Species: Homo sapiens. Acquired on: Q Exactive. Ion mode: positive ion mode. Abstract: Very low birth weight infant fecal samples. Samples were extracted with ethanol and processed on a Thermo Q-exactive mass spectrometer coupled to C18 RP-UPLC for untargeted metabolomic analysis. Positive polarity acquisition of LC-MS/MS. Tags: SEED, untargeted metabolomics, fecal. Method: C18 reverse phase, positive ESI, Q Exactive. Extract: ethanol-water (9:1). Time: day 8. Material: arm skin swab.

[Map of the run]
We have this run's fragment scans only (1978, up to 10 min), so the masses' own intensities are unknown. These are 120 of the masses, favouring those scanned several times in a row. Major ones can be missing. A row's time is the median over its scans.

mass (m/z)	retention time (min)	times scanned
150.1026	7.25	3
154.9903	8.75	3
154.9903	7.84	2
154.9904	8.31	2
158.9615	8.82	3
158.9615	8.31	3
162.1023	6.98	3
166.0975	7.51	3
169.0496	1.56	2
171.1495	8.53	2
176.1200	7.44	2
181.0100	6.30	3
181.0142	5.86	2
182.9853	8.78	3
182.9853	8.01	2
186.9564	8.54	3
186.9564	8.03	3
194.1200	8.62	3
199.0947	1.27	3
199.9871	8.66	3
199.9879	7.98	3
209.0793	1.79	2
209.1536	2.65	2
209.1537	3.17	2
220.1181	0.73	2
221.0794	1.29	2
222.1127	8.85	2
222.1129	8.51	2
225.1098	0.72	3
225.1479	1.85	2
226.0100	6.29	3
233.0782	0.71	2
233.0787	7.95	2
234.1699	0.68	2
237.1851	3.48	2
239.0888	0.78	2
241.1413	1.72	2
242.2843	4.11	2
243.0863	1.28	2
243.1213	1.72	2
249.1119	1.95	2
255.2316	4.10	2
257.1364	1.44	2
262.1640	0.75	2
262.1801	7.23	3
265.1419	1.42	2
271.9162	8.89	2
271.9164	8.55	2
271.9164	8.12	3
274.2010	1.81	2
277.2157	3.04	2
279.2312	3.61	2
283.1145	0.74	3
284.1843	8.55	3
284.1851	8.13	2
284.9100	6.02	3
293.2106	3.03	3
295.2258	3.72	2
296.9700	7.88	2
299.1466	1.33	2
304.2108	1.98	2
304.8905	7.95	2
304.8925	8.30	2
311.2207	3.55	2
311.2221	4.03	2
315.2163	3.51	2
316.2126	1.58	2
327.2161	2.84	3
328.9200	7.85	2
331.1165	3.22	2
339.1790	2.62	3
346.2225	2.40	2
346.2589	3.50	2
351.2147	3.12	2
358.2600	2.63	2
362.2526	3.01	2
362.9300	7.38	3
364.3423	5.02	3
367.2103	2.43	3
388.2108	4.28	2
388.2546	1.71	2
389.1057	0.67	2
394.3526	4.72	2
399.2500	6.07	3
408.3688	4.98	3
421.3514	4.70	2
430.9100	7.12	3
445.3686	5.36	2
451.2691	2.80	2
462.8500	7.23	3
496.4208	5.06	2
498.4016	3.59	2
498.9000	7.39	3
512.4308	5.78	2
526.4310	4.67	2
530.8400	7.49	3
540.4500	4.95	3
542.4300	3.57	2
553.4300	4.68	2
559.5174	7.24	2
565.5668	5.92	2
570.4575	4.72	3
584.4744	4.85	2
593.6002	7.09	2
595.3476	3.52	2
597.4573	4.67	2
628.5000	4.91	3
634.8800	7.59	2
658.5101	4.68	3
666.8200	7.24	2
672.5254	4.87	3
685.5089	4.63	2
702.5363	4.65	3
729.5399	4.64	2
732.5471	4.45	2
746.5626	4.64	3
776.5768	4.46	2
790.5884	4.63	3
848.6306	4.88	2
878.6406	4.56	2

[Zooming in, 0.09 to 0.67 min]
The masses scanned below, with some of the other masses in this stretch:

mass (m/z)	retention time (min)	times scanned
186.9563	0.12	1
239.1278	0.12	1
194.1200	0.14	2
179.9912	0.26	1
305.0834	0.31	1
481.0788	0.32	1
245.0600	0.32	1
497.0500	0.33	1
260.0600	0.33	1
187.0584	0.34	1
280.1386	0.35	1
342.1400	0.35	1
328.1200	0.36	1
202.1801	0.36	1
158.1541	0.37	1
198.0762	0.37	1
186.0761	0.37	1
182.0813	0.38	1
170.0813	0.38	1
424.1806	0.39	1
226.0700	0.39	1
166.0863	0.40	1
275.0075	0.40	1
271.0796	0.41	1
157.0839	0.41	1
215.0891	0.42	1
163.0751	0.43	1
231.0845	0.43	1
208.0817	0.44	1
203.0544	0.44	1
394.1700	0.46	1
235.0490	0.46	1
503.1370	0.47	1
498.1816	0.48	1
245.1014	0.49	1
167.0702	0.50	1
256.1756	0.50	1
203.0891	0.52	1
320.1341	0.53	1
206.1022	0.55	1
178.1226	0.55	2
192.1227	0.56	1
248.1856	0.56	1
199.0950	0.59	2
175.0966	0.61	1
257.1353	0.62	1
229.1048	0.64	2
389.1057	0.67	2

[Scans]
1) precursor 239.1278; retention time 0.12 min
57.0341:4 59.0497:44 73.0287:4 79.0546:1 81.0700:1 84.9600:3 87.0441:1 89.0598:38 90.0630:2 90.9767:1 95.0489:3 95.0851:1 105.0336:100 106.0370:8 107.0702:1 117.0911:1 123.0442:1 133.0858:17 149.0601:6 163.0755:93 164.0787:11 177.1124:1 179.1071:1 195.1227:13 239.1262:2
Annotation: C13H19O4+; most likely C13H18O4 as [M+H]+. No structure assigned.
Fragment ions: 57.0341 = C3H5O+; 59.0497 = C3H7O+; 89.0598 = C4H9O2+; 105.0336 = C7H5O+; 133.0858 = C6H13O3+; 149.0601 = C9H9O2+ (loss of C4H10O2); 163.0755 = C10H11O2+ (loss of C3H8O2); 239.1262 = C13H19O4+ precursor
Structure candidates for C13H18O4 [M+H]+, most likely first: 14% 2-[2-(2-methoxyethoxy)ethoxy]-1-phenylethanone, COCCOCCOCC(=O)c1ccccc1; 9% 1-(2-hydroxypropoxy)propan-2-yl benzoate, CC(O)COCC(C)OC(=O)c1ccccc1; 77% not listed

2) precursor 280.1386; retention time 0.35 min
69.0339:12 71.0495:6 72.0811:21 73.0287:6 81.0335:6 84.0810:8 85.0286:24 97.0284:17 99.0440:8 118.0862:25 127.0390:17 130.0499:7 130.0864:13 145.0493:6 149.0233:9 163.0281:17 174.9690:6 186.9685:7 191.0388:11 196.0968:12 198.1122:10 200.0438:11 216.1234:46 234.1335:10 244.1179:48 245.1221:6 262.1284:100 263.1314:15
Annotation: C11H22NO7+; most likely C11H21NO7 as [M+H]+. No structure assigned. Likely class: Carboxylic acids and derivatives.
Fragment ions: 69.0339 = C4H5O+; 71.0495 = C4H7O+; 72.0811 = C4H10N+; 73.0287 = C3H5O2+; 81.0335 = C5H5O+; 84.0810 = C5H10N+; 85.0286 = C4H5O2+; 97.0284 = C5H5O2+; 99.0440 = C5H7O2+; 118.0862 = C5H12NO2+; 127.0390 = C6H7O3+; 130.0499 = C5H8NO3+; 130.0864 = C6H12NO2+; 145.0493 = C6H9O4+; 149.0233 = C8H5O3+; 196.0968 = C10H14NO3+; 198.1122 = C10H16NO3+; 216.1234 = C10H18NO4+ (loss of CH2O2 + H2O); 234.1335 = C10H20NO5+ (loss of CH2O2); 244.1179 = C11H18NO5+ (loss of 2 H2O); 262.1284 = C11H20NO6+ (loss of H2O)
Structure candidates for C11H21NO7 [M+H]+, most likely first: 15% N-(1-Deoxy-1-fructosyl)valine, CC(C)C(NCC1(O)OC(CO)C(O)C1O)C(=O)O; 8% CC(C)C(NCC(=O)C(O)C(O)C(O)CO)C(=O)O; 7% N-(1-deoxy-fructopyranos-1-yl)-valine betaine, CC(C)C(NCC1(O)OCC(O)C(O)C1O)C(=O)O; 70% not listed

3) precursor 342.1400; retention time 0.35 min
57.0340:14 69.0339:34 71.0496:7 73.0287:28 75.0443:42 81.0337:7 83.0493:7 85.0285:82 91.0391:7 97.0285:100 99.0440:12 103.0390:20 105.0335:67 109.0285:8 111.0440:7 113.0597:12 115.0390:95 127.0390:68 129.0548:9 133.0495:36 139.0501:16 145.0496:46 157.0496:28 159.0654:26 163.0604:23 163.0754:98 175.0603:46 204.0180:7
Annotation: C12H24NO10+; most likely C12H20O10 as [M+NH4]+. No structure assigned.
Fragment ions: 57.0340 = C3H5O+; 69.0339 = C4H5O+; 71.0496 = C4H7O+; 73.0287 = C3H5O2+; 75.0443 = C3H7O2+; 81.0337 = C5H5O+; 83.0493 = C5H7O+; 85.0285 = C4H5O2+; 91.0391 = C3H7O3+; 97.0285 = C5H5O2+; 99.0440 = C5H7O2+; 103.0390 = C4H7O3+; 105.0335 = C7H5O+; 109.0285 = C6H5O2+; 111.0440 = C6H7O2+; 113.0597 = C6H9O2+; 115.0390 = C5H7O3+; 127.0390 = C6H7O3+; 129.0548 = C6H9O3+; 133.0495 = C5H9O4+; 145.0496 = C6H9O4+; 157.0496 = C7H9O4+; 159.0654 = C7H11O4+; 163.0604 = C6H11O5+; 163.0754 = C10H11O2+; 175.0603 = C7H11O5+

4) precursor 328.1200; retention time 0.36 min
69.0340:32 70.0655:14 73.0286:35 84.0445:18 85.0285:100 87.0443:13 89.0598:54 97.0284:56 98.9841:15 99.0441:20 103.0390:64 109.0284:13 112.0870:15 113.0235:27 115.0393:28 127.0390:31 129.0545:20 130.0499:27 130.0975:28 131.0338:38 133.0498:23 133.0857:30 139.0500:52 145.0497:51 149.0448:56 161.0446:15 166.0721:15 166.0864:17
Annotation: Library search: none. No confident formula. By mass alone: 130.0499 C5H8NO3+, 115.0393 C5H7O3+, 113.0235 C5H5O3+, 103.0390 C4H7O3+, 89.0598 C4H9O2+, 87.0443 C4H7O2+, 85.0285 C4H5O2+, 84.0445 C4H6NO+, 73.0286 C3H5O2+, 70.0655 C4H8N+, 69.0340 C4H5O+.

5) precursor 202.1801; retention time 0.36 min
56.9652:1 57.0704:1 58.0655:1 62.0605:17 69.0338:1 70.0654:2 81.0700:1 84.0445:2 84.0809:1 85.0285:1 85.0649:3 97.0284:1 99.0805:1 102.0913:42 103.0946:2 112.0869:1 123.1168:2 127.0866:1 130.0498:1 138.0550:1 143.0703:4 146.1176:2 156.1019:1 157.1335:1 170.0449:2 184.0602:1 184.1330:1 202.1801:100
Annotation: Formula C11H23NO2, ion [M+H]+. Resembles 4-Hydroxy-1-(2-hydroxyethyl)-2,2,6,6-tetramethylpiperidine (CC1(C)CC(O)CC(C)(C)N1CCO) but not peak for peak; possibly an isomer.
Fragment ions: 62.0605 = C2H8NO+; 81.0700 = C6H9+; 84.0809 = C5H10N+; 85.0649 = C5H9O+; 102.0913 = C5H12NO+; 123.1168 = C9H15+; 146.1176 = C7H16NO2+ (loss of C4H8); 202.1801 = C11H24NO2+ precursor

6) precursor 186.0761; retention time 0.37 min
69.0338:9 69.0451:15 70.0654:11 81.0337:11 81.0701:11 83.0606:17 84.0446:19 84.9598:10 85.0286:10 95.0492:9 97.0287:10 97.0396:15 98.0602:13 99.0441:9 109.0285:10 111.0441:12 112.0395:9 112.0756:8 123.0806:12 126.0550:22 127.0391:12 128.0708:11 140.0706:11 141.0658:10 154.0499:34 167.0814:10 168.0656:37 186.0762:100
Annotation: Ion formula C8H12NO4+; adduct and structure open.
Fragment ions: 69.0338 = C4H5O+; 70.0654 = C4H8N+; 81.0337 = C5H5O+; 81.0701 = C6H9+; 84.0446 = C4H6NO+; 85.0286 = C4H5O2+; 95.0492 = C6H7O+ (loss of C2H5NO3); 97.0287 = C5H5O2+ (loss of C3H7NO2); 98.0602 = C5H8NO+ (loss of C3H4O3); 99.0441 = C5H7O2+ (loss of C3H5NO2); 109.0285 = C6H5O2+ (loss of C2H7NO2); 111.0441 = C6H7O2+ (loss of C2H5NO2); 112.0395 = C5H6NO2+ (loss of C3H6O2); 112.0756 = C6H10NO+ (loss of C2H2O3); 126.0550 = C6H8NO2+ (loss of C2H4O2); 127.0391 = C6H7O3+ (loss of C2H5NO); 128.0708 = C6H10NO2+ (loss of C2H2O2); 140.0706 = C7H10NO2+ (loss of CH2O2); 154.0499 = C7H8NO3+ (loss of CH4O); 168.0656 = C8H10NO3+ (loss of H2O); 186.0762 = C8H12NO4+ precursor

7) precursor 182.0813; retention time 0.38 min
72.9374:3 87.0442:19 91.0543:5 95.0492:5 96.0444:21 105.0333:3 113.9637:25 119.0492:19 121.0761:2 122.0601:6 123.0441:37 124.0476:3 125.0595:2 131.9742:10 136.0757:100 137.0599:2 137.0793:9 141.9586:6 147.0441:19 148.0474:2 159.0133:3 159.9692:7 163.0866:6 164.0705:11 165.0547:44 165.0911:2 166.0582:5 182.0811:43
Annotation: Level 3: C9H11NO3 | [M+H]+ | Tyrosine or isomer | NC(Cc1ccc(O)cc1)C(=O)O. (Carboxylic acids and derivatives).
Fragment ions: 91.0543 = C7H7+ (loss of C2H5NO3); 95.0492 = C6H7O+ (loss of C3H5NO2); 119.0492 = C8H7O+ (loss of CH5NO2); 123.0441 = C7H7O2+ (loss of C2H5NO); 136.0757 = C8H10NO+ (loss of CH2O2); 137.0599 = C8H9O2+ (loss of CH3NO); 147.0441 = C9H7O2+ (loss of H2O + NH3); 165.0547 = C9H9O3+ (loss of NH3); 182.0811 = C9H12NO3+ precursor

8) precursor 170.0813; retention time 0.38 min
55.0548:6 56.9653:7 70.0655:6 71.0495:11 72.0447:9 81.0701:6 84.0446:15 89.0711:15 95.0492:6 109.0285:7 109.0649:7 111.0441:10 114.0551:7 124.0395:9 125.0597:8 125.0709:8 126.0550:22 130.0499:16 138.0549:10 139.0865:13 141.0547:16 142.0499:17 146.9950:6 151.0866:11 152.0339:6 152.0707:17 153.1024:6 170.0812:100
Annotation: Ion formula C8H12NO3+; adduct and structure open.
Fragment ions: 55.0548 = C4H7+; 70.0655 = C4H8N+; 71.0495 = C4H7O+ (loss of C4H5NO2); 72.0447 = C3H6NO+ (loss of C5H6O2); 81.0701 = C6H9+ (loss of C2H3NO3); 84.0446 = C4H6NO+ (loss of C4H6O2); 95.0492 = C6H7O+ (loss of C2H5NO2); 109.0285 = C6H5O2+ (loss of C2H7NO); 109.0649 = C7H9O+ (loss of CH3NO2); 111.0441 = C6H7O2+ (loss of C2H5NO); 114.0551 = C5H8NO2+ (loss of C3H4O); 124.0395 = C6H6NO2+ (loss of C2H6O); 125.0597 = C7H9O2+ (loss of CH3NO); 126.0550 = C6H8NO2+ (loss of C2H4O); 130.0499 = C5H8NO3+ (loss of C3H4); 138.0549 = C7H8NO2+ (loss of CH4O); 141.0547 = C7H9O3+ (loss of CH3N); 142.0499 = C6H8NO3+ (loss of C2H4); 152.0707 = C8H10NO2+ (loss of H2O); 170.0812 = C8H12NO3+ precursor
Structure candidates for C8H12NO3 [M+H]+, most likely first: 10% 1-(2-hydroxyethyl)-2-methylpyridin-1-ium-3,4-diol, Cc1c(O)c(O)cc[n+]1CCO; 90% not listed

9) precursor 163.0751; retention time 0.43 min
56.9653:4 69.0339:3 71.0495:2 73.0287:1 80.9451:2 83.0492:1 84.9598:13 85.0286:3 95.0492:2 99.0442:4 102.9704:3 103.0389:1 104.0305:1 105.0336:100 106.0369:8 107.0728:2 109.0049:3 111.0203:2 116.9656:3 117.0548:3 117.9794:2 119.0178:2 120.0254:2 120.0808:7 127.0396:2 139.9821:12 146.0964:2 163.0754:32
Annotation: Ion formula C10H11O2+; adduct and structure open.
Fragment ions: 99.0442 = C5H7O2+ (loss of C5H4); 105.0336 = C7H5O+ (loss of C3H6O); 163.0754 = C10H11O2+ precursor
Structure candidates, most likely first: 26% Benzoylacetone, CC(=O)CC(=O)c1ccccc1 as [M+H]+; 6% 3-hydroxypropyl benzoate, O=C(OCCCO)c1ccccc1 as [M+H-H2O]+; 6% Allyl benzoate, C=CCOC(=O)c1ccccc1 as [M+H]+; 4% CC(C)C(=O)c1ccc(O)c(O)c1 as [M+H-H2O]+; 58% not listed

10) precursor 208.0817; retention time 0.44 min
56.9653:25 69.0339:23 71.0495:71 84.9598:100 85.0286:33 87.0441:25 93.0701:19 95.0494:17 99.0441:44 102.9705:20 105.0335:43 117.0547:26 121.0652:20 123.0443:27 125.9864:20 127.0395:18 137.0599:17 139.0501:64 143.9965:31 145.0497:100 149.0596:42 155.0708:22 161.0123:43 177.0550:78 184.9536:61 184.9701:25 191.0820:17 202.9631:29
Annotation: C7H14NO6+; most likely C7H10O6 as [M+NH4]+. No structure assigned.

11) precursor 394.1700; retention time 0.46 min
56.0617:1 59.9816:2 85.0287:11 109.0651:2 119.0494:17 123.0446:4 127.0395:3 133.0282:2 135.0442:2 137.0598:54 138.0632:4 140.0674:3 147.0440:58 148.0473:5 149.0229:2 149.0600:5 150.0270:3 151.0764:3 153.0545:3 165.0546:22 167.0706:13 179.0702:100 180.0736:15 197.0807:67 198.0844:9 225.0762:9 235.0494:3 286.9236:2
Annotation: C16H28NO10+; most likely C16H24O10 as [M+NH4]+. No structure assigned.
Fragment ions: 85.0287 = C4H5O2+; 119.0494 = C8H7O+; 137.0598 = C8H9O2+; 147.0440 = C9H7O2+; 149.0600 = C9H9O2+; 165.0546 = C9H9O3+; 167.0706 = C9H11O3+; 179.0702 = C10H11O3+; 197.0807 = C10H13O4+
Structure candidates for C16H24O10 [M+NH4]+, most likely first: 6% Guaiacylglycerol 2-glucoside, COc1cc(C(O)C(CO)OC2OC(CO)C(O)C(O)C2O)ccc1O; 6% COc1cc(C(O)C(O)CO)ccc1OC1OC(CO)C(O)C(O)C1O; 88% not listed

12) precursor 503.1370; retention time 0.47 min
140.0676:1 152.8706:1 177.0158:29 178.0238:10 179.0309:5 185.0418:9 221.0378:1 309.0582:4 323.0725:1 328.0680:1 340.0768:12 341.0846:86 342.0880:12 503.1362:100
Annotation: C19H28NaO14+; most likely C19H28O14 as [M+Na]+. No structure assigned. Likely class: Organooxygen compounds.
Fragment ions: 177.0158 = C7H6NaO4+; 178.0238 = C7H7NaO4+•; 179.0309 = C7H8NaO4+; 185.0418 = C6H10NaO5+; 309.0582 = C12H14NaO8+; 340.0768 = C13H17NaO9+•; 341.0846 = C13H18NaO9+; 503.1362 = C19H28NaO14+ precursor
Structure candidates for C19H28O14 [M+Na]+, most likely first: 11% COc1cc(O)cc(OC2OC(CO)C(O)C(O)C2O)c1OC1OC(CO)C(O)C(O)C1O (in silico); 4% COc1c(OC2OC(CO)C(O)C(O)C2O)ccc(OC2OC(CO)C(O)C(O)C2O)c1O (in silico); 4% COc1cc(OC2OC(CO)C(O)C(O)C2O)cc(O)c1OC1OC(CO)C(O)C(O)C1O (in silico); 81% not listed

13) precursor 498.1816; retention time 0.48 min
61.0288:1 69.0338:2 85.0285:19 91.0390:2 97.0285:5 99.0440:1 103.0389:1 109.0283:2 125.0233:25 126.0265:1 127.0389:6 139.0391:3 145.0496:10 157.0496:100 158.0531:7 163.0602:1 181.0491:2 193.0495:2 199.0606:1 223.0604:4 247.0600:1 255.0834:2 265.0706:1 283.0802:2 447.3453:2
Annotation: Appears at about the same time as scan 12, and the two masses fit one molecule, C19H28O14, as [M+Na]+ there and [M+NH4]+ here. The ion is then C19H32NO14+.
Fragment ions: 61.0288 = C2H5O2+; 69.0338 = C4H5O+; 85.0285 = C4H5O2+; 97.0285 = C5H5O2+; 109.0283 = C6H5O2+; 127.0389 = C6H7O3+; 139.0391 = C7H7O3+; 145.0496 = C6H9O4+; 157.0496 = C7H9O4+; 163.0602 = C6H11O5+; 181.0491 = C9H9O4+; 199.0606 = C9H11O5+; 223.0604 = C11H11O5+; 265.0706 = C13H13O6+

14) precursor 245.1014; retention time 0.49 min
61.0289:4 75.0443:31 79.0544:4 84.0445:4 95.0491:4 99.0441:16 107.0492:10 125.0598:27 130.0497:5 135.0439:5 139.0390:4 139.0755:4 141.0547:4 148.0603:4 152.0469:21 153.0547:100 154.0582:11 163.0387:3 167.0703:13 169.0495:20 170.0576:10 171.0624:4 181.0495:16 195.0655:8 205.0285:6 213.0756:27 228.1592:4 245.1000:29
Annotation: C11H17O6+; most likely C11H16O6 as [M+H]+. No structure assigned.
Fragment ions: 75.0443 = C3H7O2+; 95.0491 = C6H7O+; 99.0441 = C5H7O2+; 107.0492 = C7H7O+; 125.0598 = C7H9O2+; 135.0439 = C8H7O2+; 152.0469 = C8H8O3+•; 153.0547 = C8H9O3+ (loss of C3H8O3); 167.0703 = C9H11O3+ (loss of C2H6O3); 169.0495 = C8H9O4+ (loss of C3H8O2); 181.0495 = C9H9O4+; 195.0655 = C10H11O4+; 213.0756 = C10H13O5+ (loss of CH4O); 245.1000 = C11H17O6+ precursor

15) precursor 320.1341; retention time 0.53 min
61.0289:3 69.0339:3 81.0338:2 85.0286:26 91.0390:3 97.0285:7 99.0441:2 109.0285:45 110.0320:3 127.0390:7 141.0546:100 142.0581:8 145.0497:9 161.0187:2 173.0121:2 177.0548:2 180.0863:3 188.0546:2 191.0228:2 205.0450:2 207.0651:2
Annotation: C13H22NO8+; most likely C13H18O8 as [M+NH4]+. No structure assigned. Likely class: Organooxygen compounds.
Fragment ions: 85.0286 = C4H5O2+; 97.0285 = C5H5O2+; 109.0285 = C6H5O2+; 127.0390 = C6H7O3+; 141.0546 = C7H9O3+; 145.0497 = C6H9O4+
Structure candidates for C13H18O8 [M+NH4]+, most likely first: 26% Methoxybenzenediol + O-Hex, COc1cc(O)ccc1OC1OC(CO)C(O)C(O)C1O; 13% COc1cc(O)cc(OC2OC(CO)C(O)C(O)C2O)c1; 12% Tachioside, COc1cc(OC2OC(CO)C(O)C(O)C2O)ccc1O; 7% COc1ccc(O)c(OC2OC(CO)C(O)C(O)C2O)c1; 6% COc1c(O)cccc1OC1OC(CO)C(O)C(O)C1O; 36% not listed

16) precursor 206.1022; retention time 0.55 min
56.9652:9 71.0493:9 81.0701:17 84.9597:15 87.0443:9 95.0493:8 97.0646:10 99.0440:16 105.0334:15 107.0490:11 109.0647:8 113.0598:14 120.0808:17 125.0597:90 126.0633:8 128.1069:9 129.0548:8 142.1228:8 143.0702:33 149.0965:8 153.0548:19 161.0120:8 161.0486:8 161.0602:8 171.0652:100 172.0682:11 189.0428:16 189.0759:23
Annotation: C8H16NO5+; most likely C8H12O5 as [M+NH4]+. No structure assigned.
Fragment ions: 71.0493 = C4H7O+; 81.0701 = C6H9+; 87.0443 = C4H7O2+; 95.0493 = C6H7O+; 97.0646 = C6H9O+; 99.0440 = C5H7O2+; 105.0334 = C7H5O+; 107.0490 = C7H7O+; 109.0647 = C7H9O+; 113.0598 = C6H9O2+ (loss of C2H7NO3); 125.0597 = C7H9O2+; 129.0548 = C6H9O3+ (loss of C2H7NO2); 143.0702 = C7H11O3+ (loss of CH5NO2); 153.0548 = C8H9O3+ (loss of 2 H2O + NH3); 171.0652 = C8H11O4+ (loss of H2O + NH3); 189.0759 = C8H13O5+ (loss of NH3)

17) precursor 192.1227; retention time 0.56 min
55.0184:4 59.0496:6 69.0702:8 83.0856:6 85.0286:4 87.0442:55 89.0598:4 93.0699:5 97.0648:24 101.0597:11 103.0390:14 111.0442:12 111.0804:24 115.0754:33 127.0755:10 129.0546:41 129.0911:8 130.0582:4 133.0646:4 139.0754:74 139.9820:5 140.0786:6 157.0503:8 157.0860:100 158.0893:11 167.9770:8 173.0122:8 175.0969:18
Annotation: C8H18NO4+; most likely C8H14O4 as [M+NH4]+. No structure assigned.
Fragment ions: 59.0496 = C3H7O+; 69.0702 = C5H9+; 83.0856 = C6H11+; 87.0442 = C4H7O2+; 93.0699 = C7H9+; 97.0648 = C6H9O+; 101.0597 = C5H9O2+ (loss of C3H9NO2); 103.0390 = C4H7O3+ (loss of C4H11NO); 111.0442 = C6H7O2+; 111.0804 = C7H11O+; 115.0754 = C6H11O2+ (loss of C2H7NO2); 127.0755 = C7H11O2+; 129.0546 = C6H9O3+; 129.0911 = C7H13O2+ (loss of CH5NO2); 139.0754 = C8H11O2+ (loss of 2 H2O + NH3); 157.0860 = C8H13O3+ (loss of H2O + NH3); 175.0969 = C8H15O4+ (loss of NH3)

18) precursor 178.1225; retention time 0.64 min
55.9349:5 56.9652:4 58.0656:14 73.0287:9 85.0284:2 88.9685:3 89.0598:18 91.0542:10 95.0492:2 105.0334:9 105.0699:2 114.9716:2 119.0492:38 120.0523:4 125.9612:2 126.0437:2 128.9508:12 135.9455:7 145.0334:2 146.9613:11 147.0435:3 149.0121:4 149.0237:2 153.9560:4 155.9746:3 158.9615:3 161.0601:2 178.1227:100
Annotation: C11H16NO+; most likely C11H16NO as [M]+. No structure assigned.
Fragment ions: 58.0656 = C3H8N+; 91.0542 = C7H7+ (loss of C4H9NO); 95.0492 = C6H7O+ (loss of C5H9N); 105.0334 = C7H5O+ (loss of C4H11N); 105.0699 = C8H9+ (loss of C3H7NO); 119.0492 = C8H7O+ (loss of C3H9N); 178.1227 = C11H16NO+ precursor
Structure candidates for C11H16NO [M]+, most likely first: 51% trimethyl(phenacyl)azanium, C[N+](C)(C)CC(=O)c1ccccc1; 49% not listed

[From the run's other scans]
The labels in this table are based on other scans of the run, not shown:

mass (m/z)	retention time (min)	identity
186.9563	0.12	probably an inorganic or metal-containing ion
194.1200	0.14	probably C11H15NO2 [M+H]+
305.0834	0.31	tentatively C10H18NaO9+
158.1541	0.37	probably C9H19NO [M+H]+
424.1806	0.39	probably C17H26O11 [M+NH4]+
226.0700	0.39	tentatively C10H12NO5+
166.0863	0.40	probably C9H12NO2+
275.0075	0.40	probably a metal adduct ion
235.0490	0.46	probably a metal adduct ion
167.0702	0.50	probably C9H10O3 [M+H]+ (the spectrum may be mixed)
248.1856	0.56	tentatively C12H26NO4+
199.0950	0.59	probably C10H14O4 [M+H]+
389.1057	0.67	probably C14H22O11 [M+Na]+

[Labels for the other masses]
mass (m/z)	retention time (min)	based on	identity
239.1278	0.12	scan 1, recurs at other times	probably C13H18O4 [M+H]+ (perhaps background, or a peak's tail)
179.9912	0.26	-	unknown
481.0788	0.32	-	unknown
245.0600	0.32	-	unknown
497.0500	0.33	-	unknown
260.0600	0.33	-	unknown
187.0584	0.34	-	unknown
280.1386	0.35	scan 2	probably C11H21NO7 [M+H]+
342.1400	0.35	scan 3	probably C12H20O10 [M+NH4]+
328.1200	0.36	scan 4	unknown
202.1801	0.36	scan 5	tentatively 4-Hydroxy-1-(2-hydroxyethyl)-2,2,6,6-tetramethylpiperidine or an isomer, C11H23NO2 [M+H]+, usually a lab contaminant
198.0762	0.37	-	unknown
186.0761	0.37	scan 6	C8H12NO4+
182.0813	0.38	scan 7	tentatively Tyrosine or an isomer, C9H11NO3 [M+H]+
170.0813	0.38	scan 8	C8H12NO3+
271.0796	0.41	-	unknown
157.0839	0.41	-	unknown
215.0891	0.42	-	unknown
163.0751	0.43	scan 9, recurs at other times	C10H11O2+ (perhaps background, or a peak's tail)
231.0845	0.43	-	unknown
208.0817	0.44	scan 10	probably C7H10O6 [M+NH4]+
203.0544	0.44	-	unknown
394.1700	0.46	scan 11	probably C16H24O10 [M+NH4]+
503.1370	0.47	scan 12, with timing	probably [M+Na]+ of the molecule that gives 498.1816 (C19H28O14)
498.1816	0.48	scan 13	probably C19H28O14 [M+NH4]+
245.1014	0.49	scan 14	probably C11H16O6 [M+H]+
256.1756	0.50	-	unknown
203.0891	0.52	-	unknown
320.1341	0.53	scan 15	probably C13H18O8 [M+NH4]+
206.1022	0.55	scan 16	probably C8H12O5 [M+NH4]+
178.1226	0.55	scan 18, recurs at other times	probably C11H16NO [M]+ (perhaps background, or a peak's tail)
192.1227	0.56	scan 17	probably C8H14O4 [M+NH4]+
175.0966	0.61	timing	probably [M+H]+ of the molecule that gives 192.1227 (C8H14O4)
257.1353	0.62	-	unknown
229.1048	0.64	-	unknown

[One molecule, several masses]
- At 0.48 min, 2 masses probably come from one molecule, C19H28O14: 498.1816 [M+NH4]+ and 503.1370 [M+Na]+.
- At 0.56 min, 2 masses probably come from one molecule, C8H14O4: 192.1227 [M+NH4]+ and 175.0966 [M+H]+.